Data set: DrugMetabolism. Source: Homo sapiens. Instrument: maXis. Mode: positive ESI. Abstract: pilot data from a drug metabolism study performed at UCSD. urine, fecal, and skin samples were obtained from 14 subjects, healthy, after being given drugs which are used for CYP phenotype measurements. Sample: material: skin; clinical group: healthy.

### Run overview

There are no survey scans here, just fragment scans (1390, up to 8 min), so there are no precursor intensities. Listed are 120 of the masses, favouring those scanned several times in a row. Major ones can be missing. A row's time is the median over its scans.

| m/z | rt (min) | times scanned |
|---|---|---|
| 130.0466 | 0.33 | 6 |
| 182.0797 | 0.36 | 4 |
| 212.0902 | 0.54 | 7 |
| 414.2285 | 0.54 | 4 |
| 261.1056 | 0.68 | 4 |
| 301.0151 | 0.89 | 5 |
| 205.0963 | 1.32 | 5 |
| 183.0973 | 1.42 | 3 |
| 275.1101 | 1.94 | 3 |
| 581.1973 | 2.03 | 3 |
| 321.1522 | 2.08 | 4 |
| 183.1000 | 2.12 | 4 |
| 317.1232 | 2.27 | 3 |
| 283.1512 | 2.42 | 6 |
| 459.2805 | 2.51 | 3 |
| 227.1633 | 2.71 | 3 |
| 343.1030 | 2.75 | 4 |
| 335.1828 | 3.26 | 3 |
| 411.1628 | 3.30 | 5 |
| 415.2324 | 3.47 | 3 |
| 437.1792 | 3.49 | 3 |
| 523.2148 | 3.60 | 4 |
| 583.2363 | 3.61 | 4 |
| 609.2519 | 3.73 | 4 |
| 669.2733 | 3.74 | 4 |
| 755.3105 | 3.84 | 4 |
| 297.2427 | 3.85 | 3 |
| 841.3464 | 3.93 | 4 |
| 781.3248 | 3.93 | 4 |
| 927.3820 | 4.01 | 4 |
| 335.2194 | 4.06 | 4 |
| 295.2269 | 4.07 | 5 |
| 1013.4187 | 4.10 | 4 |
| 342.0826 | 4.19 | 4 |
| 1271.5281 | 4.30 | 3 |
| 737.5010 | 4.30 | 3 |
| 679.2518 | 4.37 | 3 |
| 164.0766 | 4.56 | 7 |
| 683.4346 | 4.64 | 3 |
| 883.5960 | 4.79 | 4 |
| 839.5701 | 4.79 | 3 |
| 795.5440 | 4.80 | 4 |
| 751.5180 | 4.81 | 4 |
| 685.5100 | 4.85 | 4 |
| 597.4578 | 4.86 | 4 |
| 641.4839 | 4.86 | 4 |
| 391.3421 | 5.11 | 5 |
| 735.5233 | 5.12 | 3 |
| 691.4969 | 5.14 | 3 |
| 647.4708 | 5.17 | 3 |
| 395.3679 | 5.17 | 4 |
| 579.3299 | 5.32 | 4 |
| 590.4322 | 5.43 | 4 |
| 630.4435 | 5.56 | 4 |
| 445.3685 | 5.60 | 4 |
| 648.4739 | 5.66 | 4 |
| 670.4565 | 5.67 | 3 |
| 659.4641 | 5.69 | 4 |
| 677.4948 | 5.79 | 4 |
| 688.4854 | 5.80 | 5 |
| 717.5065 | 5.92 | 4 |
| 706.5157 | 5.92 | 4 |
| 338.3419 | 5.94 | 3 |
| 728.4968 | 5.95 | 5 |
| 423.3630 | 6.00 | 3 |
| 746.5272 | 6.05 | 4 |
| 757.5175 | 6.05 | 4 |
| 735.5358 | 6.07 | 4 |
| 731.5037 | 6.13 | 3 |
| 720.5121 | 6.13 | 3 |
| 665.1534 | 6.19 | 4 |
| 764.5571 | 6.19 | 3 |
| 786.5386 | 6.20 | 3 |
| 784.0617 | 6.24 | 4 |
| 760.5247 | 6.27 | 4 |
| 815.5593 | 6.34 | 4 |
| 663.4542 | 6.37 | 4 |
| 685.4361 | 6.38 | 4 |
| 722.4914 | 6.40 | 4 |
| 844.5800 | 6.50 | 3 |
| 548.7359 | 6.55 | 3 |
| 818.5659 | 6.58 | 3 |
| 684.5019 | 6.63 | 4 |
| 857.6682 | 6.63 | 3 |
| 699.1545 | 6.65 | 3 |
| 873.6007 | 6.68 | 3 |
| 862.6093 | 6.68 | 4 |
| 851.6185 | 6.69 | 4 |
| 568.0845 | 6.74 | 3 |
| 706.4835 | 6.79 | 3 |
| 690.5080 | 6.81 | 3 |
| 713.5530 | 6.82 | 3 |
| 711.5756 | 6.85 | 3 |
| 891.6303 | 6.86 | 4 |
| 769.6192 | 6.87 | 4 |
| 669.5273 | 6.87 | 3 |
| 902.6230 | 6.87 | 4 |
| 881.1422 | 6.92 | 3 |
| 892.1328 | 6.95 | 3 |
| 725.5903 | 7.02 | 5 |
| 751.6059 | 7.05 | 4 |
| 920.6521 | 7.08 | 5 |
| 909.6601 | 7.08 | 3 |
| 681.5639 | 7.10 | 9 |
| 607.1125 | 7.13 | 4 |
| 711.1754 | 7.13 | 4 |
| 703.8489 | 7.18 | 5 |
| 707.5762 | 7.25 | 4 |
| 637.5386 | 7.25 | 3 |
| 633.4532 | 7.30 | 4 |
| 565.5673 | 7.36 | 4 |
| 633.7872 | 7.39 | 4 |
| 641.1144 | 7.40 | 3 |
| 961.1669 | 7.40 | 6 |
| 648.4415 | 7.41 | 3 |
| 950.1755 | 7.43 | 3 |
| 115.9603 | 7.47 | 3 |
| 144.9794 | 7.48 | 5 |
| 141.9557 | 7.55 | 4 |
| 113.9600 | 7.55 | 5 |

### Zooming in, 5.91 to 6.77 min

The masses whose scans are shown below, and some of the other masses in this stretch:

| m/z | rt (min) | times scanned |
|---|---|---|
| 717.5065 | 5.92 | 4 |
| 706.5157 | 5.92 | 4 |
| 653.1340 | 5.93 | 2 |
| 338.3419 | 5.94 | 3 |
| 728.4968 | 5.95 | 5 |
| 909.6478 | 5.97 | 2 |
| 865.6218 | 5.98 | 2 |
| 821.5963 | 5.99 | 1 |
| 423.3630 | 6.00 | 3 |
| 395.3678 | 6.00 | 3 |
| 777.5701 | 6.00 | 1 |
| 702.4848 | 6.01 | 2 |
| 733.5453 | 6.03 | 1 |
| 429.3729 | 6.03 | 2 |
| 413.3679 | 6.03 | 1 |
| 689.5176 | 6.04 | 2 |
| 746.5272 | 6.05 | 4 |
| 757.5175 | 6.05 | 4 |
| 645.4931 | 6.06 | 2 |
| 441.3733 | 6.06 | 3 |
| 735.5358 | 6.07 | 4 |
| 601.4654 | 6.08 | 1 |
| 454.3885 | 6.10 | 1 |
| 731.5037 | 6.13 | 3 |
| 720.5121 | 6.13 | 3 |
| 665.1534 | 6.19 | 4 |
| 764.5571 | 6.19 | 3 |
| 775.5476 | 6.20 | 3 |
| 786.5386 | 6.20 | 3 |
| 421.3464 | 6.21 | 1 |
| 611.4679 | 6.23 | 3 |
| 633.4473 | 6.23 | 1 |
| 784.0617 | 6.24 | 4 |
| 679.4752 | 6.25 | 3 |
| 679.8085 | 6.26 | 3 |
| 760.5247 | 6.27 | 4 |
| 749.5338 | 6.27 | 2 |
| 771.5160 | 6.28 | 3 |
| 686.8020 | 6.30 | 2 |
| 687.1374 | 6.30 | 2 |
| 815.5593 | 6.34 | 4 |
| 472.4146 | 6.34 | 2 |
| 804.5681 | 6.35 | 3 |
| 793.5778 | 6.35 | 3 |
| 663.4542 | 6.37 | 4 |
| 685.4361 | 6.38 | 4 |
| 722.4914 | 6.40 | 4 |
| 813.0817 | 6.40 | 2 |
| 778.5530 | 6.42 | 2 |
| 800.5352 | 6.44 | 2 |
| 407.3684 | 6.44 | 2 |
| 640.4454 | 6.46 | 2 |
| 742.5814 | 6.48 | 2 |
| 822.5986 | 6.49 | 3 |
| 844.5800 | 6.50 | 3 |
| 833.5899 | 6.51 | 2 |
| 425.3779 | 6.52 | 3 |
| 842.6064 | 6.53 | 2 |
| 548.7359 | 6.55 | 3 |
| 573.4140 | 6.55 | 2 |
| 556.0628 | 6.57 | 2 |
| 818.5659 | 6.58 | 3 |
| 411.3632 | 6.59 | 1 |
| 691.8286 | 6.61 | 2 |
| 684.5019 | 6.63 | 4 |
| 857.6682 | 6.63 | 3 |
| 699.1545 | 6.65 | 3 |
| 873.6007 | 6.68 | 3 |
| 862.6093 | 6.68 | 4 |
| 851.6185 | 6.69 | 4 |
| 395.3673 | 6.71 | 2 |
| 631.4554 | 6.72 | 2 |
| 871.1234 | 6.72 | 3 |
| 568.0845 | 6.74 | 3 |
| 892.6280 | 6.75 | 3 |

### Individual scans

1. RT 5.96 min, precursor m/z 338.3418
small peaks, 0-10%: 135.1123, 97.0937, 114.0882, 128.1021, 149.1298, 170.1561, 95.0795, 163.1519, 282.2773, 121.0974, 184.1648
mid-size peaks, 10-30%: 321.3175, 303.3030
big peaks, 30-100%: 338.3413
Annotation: Best ion formula, uncertain: C22H44NO+.

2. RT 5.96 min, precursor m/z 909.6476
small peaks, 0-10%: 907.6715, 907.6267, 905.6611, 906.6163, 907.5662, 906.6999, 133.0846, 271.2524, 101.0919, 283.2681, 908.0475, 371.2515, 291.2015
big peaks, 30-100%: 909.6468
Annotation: Best ion formula, uncertain: C46H94NaO15+. This ion alone may not settle the call.

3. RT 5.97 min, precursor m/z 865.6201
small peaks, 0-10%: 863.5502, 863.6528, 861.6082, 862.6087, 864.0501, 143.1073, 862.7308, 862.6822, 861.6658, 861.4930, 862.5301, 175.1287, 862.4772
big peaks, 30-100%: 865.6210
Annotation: Best ion formula, uncertain: C44H90NaO14+. This ion alone may not settle the call.

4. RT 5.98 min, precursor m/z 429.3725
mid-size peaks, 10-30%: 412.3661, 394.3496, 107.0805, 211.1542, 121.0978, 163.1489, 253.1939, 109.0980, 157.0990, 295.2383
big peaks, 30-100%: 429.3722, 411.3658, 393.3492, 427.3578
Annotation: Best ion formula, uncertain: C29H49O2+.

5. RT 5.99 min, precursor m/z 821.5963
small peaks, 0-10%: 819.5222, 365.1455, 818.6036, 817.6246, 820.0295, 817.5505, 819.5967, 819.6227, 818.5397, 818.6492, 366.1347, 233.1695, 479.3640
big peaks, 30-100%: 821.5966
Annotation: Composition C42H86NaO13+; not identified further. This ion alone may not settle the call.

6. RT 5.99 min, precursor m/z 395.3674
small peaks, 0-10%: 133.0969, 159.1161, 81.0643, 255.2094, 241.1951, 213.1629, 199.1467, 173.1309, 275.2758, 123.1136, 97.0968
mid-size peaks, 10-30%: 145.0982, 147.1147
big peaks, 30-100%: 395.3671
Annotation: Best ion formula, uncertain: C29H47+. This scan alone may not settle the call.

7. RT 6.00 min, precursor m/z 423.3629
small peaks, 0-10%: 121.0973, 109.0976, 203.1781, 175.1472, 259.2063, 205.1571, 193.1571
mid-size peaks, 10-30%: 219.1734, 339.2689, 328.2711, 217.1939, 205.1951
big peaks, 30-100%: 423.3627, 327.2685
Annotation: Best ion formula, uncertain: C30H47O+. Confidence 0.88.
Assigned peaks:
- 423.3627 = precursor
- 339.2689 = C24H35O+
- 327.2685 = C23H35O+
- 259.2063 = C18H27O+
- 219.1734 = C15H23O+
- 217.1939 = C16H25+
- 205.1951 = C15H25+
- 205.1571 = C14H21O+
- 203.1781 = C15H23+
- 193.1571 = C13H21O+
- 175.1472 = C13H19+

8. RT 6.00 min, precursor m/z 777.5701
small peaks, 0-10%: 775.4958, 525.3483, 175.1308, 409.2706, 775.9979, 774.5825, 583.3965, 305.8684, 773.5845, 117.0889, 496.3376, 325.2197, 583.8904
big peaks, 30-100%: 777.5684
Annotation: Composition C40H82NaO12+; not identified further. This ion alone may not settle the call.

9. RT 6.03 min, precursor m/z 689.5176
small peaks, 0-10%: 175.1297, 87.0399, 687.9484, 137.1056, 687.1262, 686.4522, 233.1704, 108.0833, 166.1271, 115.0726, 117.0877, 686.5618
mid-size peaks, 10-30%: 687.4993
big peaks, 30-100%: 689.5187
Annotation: Best ion formula, uncertain: C36H74NaO10+. This ion alone may not settle the call.

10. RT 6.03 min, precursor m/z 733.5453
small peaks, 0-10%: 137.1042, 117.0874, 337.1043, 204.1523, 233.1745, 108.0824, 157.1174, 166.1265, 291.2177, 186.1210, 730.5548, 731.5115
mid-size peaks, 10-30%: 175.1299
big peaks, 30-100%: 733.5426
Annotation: Best ion formula, uncertain: C38H78NaO11+. This ion alone may not settle the call.

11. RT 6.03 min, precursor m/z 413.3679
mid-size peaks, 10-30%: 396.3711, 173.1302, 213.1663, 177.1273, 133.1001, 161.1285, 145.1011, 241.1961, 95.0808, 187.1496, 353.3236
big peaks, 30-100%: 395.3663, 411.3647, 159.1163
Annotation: Fragments with one fitting formula: 159.1163 C12H15+, 145.1011 C11H13+.

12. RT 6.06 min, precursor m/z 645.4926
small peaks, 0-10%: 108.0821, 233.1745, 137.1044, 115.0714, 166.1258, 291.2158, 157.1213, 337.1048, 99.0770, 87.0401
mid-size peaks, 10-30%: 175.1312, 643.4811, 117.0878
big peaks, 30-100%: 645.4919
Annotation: Composition C34H70NaO9+; not identified further. This ion alone may not settle the call.

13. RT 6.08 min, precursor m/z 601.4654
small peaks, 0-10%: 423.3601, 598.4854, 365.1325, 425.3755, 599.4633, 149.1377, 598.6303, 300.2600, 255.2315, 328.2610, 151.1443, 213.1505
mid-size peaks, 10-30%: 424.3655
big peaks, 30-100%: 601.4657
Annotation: Composition C32H66NaO8+; not identified further. This ion alone may not settle the call.

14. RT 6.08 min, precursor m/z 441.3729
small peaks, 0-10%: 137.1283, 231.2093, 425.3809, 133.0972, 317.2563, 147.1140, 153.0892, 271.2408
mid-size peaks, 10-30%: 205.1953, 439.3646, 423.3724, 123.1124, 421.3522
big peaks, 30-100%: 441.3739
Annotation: Best ion formula, uncertain: C30H49O2+.

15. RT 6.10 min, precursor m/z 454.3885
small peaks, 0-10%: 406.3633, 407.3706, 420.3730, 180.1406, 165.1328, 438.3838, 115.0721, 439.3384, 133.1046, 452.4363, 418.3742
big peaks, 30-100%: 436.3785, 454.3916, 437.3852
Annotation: Best ion formula, uncertain: C27H52NO4+. Confidence 0.59.
Assigned peaks:
- 454.3916 = precursor
- 436.3785 = C27H50NO3+
- 406.3633 = C26H48NO2+

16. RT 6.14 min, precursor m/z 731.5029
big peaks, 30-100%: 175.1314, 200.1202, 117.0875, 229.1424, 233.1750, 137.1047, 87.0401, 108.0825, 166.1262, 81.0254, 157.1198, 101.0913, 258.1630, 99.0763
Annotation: Best ion formula, uncertain: C41H73NaO7P+. This ion alone may not settle the call.

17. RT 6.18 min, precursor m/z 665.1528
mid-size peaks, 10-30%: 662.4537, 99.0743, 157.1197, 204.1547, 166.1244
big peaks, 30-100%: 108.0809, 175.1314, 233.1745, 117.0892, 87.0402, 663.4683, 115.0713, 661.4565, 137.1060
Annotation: Fragments with one fitting formula: 108.0809 C7H10N+.

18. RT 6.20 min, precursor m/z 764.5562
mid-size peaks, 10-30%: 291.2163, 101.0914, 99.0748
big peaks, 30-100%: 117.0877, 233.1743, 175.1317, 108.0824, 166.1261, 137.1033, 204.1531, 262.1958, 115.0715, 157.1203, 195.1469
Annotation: Best ion formula, uncertain: C42H79NNaO9+. This ion alone may not settle the call.

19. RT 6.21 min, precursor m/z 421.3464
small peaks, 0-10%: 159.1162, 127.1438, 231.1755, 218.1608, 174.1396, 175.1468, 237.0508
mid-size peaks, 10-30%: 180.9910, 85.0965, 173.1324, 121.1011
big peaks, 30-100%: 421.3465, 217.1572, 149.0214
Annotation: Best ion formula, uncertain: C30H45O+. Confidence 0.61.
Assigned peaks:
- 421.3465 = precursor
- 231.1755 = C16H23O+
- 217.1572 = C15H21O+
- 175.1468 = C13H19+
- 173.1324 = C13H17+
- 159.1162 = C12H15+
- 121.1011 = C9H13+
Possible structures (probability):
- CC(C)C1C(O)CC2(C)CCC3(C)C(=CCC4C5(C)C=CC(=O)C(C)(C)C5CCC43C)C12 as [M+H-H2O]+: 0.10
- C=C1CCC2(C)CCC3(C)C(=CCC4C5(C)CCC(=O)C(C)(C)C5C=CC43C)C2C1C as [M+H]+: 0.04
- none of these: 0.86

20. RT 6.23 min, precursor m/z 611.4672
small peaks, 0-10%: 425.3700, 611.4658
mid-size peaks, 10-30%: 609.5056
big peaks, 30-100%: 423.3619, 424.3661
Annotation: Ion C39H63O5+, likely [M+H]+ of C39H62O5; structure open. Confidence 0.88. Likely class: Prenol lipids.
Assigned peaks:
- 611.4658 = precursor
- 423.3619 = C30H47O+

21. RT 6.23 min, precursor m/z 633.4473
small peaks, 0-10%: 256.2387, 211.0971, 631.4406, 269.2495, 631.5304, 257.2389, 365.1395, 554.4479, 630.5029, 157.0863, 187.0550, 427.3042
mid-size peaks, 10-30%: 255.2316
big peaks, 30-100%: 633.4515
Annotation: Comes out with scan 20, and together they fit one molecule, C39H62O5, as [M+H]+ there and [M+Na]+ here. That would make the ion C39H62NaO5+.
Assigned peaks:
- 633.4515 = precursor
- 255.2316 = C16H31O2+
- 211.0971 = C11H15O4+
- 157.0863 = C8H13O3+

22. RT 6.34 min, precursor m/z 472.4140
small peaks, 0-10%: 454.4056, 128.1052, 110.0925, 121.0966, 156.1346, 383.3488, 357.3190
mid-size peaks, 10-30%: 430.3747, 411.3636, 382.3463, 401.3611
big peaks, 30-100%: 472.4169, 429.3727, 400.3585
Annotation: Formula only (level 4): C31H53NO2, [M+H]+.
Assigned peaks:
- 472.4169 = precursor
- 454.4056 = C31H52NO+
- 429.3727 = C29H49O2+
- 411.3636 = C29H47O+
- 400.3585 = C27H46NO+
- 382.3463 = C27H44N+
- 128.1052 = C7H14NO+

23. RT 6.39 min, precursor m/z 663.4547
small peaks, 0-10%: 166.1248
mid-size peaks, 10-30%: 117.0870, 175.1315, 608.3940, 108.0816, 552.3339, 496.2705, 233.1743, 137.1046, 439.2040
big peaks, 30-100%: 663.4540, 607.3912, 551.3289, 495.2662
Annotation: Level 3: C42H63O4P | [M+H]+ | Tris(2,4-di-tert-butylphenyl)phosphate or isomer | CC(C)(C)c1ccc(OP(=O)(Oc2ccc(C(C)(C)C)cc2C(C)(C)C)Oc2ccc(C(C)(C)C)cc2C(C)(C)C)c(C(C)(C)C)c1.
Assigned peaks:
- 663.4540 = precursor
- 607.3912 = C38H56O4P+
- 551.3289 = C34H48O4P+
- 495.2662 = C30H40O4P+
- 439.2040 = C26H32O4P+

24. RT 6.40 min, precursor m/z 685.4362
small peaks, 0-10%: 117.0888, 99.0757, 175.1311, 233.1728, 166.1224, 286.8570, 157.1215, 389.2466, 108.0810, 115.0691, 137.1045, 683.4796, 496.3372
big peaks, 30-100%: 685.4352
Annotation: Elutes with scan 23, and together they fit one molecule, C42H63O4P, as [M+H]+ there and [M+Na]+ here. So this ion is probably C42H63NaO4P+.

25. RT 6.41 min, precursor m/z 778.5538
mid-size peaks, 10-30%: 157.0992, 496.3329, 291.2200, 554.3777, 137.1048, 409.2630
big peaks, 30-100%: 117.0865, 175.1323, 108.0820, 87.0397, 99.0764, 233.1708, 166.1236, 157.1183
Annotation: Fragments with one fitting formula: 166.1236 C10H16NO+, 108.0820 C7H10N+.

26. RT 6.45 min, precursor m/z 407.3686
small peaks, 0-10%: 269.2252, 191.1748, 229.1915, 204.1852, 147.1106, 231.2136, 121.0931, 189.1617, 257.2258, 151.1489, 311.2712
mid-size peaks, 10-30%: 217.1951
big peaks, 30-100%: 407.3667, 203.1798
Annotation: Composition C30H47+; not identified further. This scan alone may not settle the call. Confidence 0.97.
Assigned peaks:
- 407.3667 = precursor
- 311.2712 = C23H35+
- 269.2252 = C20H29+
- 257.2258 = C19H29+
- 217.1951 = C16H25+
- 203.1798 = C15H23+
- 189.1617 = C14H21+
- 151.1489 = C11H19+

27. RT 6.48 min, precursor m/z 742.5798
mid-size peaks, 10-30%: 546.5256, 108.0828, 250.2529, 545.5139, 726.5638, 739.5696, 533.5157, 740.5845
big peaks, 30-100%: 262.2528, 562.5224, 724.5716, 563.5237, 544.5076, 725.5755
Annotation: Ion C42H80NO9+, likely [M+H]+ of C42H79NO9; structure open. Confidence 0.94. Likely class: Sphingolipids.
Assigned peaks:
- 724.5716 = C42H78NO8+
- 562.5224 = C36H68NO3+
- 546.5256 = C36H68NO2+
- 544.5076 = C36H66NO2+
- 262.2528 = C18H32N+
- 250.2529 = C17H32N+

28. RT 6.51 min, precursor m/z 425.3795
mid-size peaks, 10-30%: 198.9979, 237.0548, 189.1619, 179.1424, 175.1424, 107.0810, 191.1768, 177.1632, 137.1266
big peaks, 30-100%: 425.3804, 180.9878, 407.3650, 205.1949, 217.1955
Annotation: Best ion formula, uncertain: C30H49O+.

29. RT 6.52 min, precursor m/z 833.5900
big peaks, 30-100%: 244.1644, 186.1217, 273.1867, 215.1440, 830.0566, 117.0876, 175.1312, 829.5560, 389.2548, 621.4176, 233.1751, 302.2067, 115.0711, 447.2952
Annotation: Best ion formula, uncertain: C48H83NO8P+. What was isolated is the M+1 isotope of that ion.

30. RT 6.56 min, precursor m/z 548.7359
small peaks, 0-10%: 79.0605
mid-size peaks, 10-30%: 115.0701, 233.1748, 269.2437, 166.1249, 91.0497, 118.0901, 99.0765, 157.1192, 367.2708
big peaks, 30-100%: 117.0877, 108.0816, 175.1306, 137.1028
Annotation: Fragments with one fitting formula: 108.0816 C7H10N+.

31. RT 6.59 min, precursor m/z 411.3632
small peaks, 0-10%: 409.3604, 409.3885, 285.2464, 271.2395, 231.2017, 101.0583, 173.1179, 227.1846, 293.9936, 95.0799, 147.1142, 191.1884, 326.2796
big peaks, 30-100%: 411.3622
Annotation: Best ion formula, uncertain: C29H47O+. This scan alone may not settle the call.

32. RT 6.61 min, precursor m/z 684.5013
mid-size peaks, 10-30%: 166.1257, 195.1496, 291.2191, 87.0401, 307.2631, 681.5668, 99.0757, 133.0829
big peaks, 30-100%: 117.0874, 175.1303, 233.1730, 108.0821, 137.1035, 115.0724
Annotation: No confident match or formula.

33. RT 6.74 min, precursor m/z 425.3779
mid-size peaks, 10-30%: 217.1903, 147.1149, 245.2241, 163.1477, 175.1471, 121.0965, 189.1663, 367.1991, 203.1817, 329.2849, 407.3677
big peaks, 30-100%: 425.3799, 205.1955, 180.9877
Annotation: Composition C30H49O+; not identified further.

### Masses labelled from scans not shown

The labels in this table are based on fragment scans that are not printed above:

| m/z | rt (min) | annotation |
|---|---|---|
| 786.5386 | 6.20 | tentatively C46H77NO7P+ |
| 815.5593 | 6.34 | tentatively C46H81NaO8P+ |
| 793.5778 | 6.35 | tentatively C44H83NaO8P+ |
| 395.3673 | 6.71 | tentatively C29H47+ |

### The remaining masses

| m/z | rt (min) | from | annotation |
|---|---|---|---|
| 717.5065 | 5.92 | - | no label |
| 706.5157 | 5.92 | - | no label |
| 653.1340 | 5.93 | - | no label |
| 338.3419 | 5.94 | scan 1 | tentatively C22H44NO+ |
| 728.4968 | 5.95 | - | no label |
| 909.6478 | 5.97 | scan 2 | tentatively C46H94NaO15+, in a PEG-type series, so probably a contaminant |
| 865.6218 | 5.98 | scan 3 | tentatively C44H90NaO14+, in a PEG-type series, so probably a contaminant |
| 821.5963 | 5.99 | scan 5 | probably C42H86NaO13+, in a PEG-type series, so probably a contaminant |
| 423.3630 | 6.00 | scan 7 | tentatively C30H47O+ |
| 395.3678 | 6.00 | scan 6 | tentatively C29H47+ |
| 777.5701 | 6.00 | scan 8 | probably C40H82NaO12+, in a PEG-type series, so probably a contaminant |
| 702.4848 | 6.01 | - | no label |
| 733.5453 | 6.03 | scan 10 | tentatively C38H78NaO11+, in a PEG-type series, so probably a contaminant |
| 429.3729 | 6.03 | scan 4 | tentatively C29H49O2+ |
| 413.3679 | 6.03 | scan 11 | no label |
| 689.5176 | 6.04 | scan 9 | tentatively C36H74NaO10+, in a PEG-type series, so probably a contaminant |
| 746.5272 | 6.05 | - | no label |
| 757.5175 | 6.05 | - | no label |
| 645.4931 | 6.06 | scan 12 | probably C34H70NaO9+, in a PEG-type series, so probably a contaminant |
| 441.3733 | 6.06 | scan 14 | tentatively C30H49O2+ |
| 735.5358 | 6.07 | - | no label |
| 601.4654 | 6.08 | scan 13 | probably C32H66NaO8+, in a PEG-type series, so probably a contaminant |
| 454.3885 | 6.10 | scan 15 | tentatively C27H52NO4+ |
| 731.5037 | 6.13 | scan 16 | tentatively C41H73NaO7P+ |
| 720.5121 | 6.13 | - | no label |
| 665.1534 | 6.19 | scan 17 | no label |
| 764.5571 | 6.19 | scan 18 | tentatively C42H79NNaO9+ |
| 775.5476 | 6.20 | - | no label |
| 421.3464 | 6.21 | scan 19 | tentatively C30H45O+ |
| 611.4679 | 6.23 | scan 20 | probably C39H62O5 [M+H]+ |
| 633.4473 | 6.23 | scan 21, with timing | probably [M+Na]+ of the molecule that gives 611.4679 (C39H62O5) |
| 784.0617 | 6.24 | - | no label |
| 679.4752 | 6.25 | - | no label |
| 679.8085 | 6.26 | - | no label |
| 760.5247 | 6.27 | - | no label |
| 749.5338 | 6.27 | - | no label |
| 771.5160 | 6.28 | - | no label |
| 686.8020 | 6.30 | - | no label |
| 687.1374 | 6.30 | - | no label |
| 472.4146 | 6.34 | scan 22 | probably C31H53NO2 [M+H]+ |
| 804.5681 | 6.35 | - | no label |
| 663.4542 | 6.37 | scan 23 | tentatively Tris(2,4-di-tert-butylphenyl)phosphate or an isomer, C42H63O4P [M+H]+, usually a lab contaminant |
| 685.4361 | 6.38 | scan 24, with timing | probably [M+Na]+ of the molecule that gives 663.4542 (tentatively Tris(2,4-di-tert-butylphenyl)phosphate or an isomer), usually a lab contaminant |
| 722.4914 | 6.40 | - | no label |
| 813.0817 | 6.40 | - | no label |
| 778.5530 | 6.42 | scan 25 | no label |
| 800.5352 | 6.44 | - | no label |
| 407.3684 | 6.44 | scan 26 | probably C30H47+ |
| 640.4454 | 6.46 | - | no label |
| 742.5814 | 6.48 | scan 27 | probably C42H79NO9 [M+H]+ |
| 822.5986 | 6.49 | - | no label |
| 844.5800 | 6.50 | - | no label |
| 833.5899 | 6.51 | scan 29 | perhaps an isotope peak of C48H83NO8P+ |
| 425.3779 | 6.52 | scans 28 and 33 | tentatively C30H49O+ |
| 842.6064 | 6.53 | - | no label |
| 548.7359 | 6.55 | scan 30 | no label |
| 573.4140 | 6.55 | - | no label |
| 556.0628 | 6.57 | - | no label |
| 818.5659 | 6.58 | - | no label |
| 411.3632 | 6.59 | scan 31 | tentatively C29H47O+ |
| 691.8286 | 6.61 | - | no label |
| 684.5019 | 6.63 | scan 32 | no label |
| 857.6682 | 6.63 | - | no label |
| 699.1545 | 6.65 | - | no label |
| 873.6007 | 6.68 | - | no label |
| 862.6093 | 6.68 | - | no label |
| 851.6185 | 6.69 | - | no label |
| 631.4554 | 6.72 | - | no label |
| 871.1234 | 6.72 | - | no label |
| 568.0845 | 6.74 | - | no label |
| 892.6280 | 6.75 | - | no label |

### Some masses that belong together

- At 6.23 min, 2 masses probably come from one molecule, C39H62O5: 611.4679 [M+H]+ and 633.4473 [M+Na]+.
- At 6.37 min, 2 masses probably come from one molecule, tentatively Tris(2,4-di-tert-butylphenyl)phosphate or an isomer (C42H63O4P), usually a lab contaminant: 663.4542 [M+H]+ and 685.4361 [M+Na]+.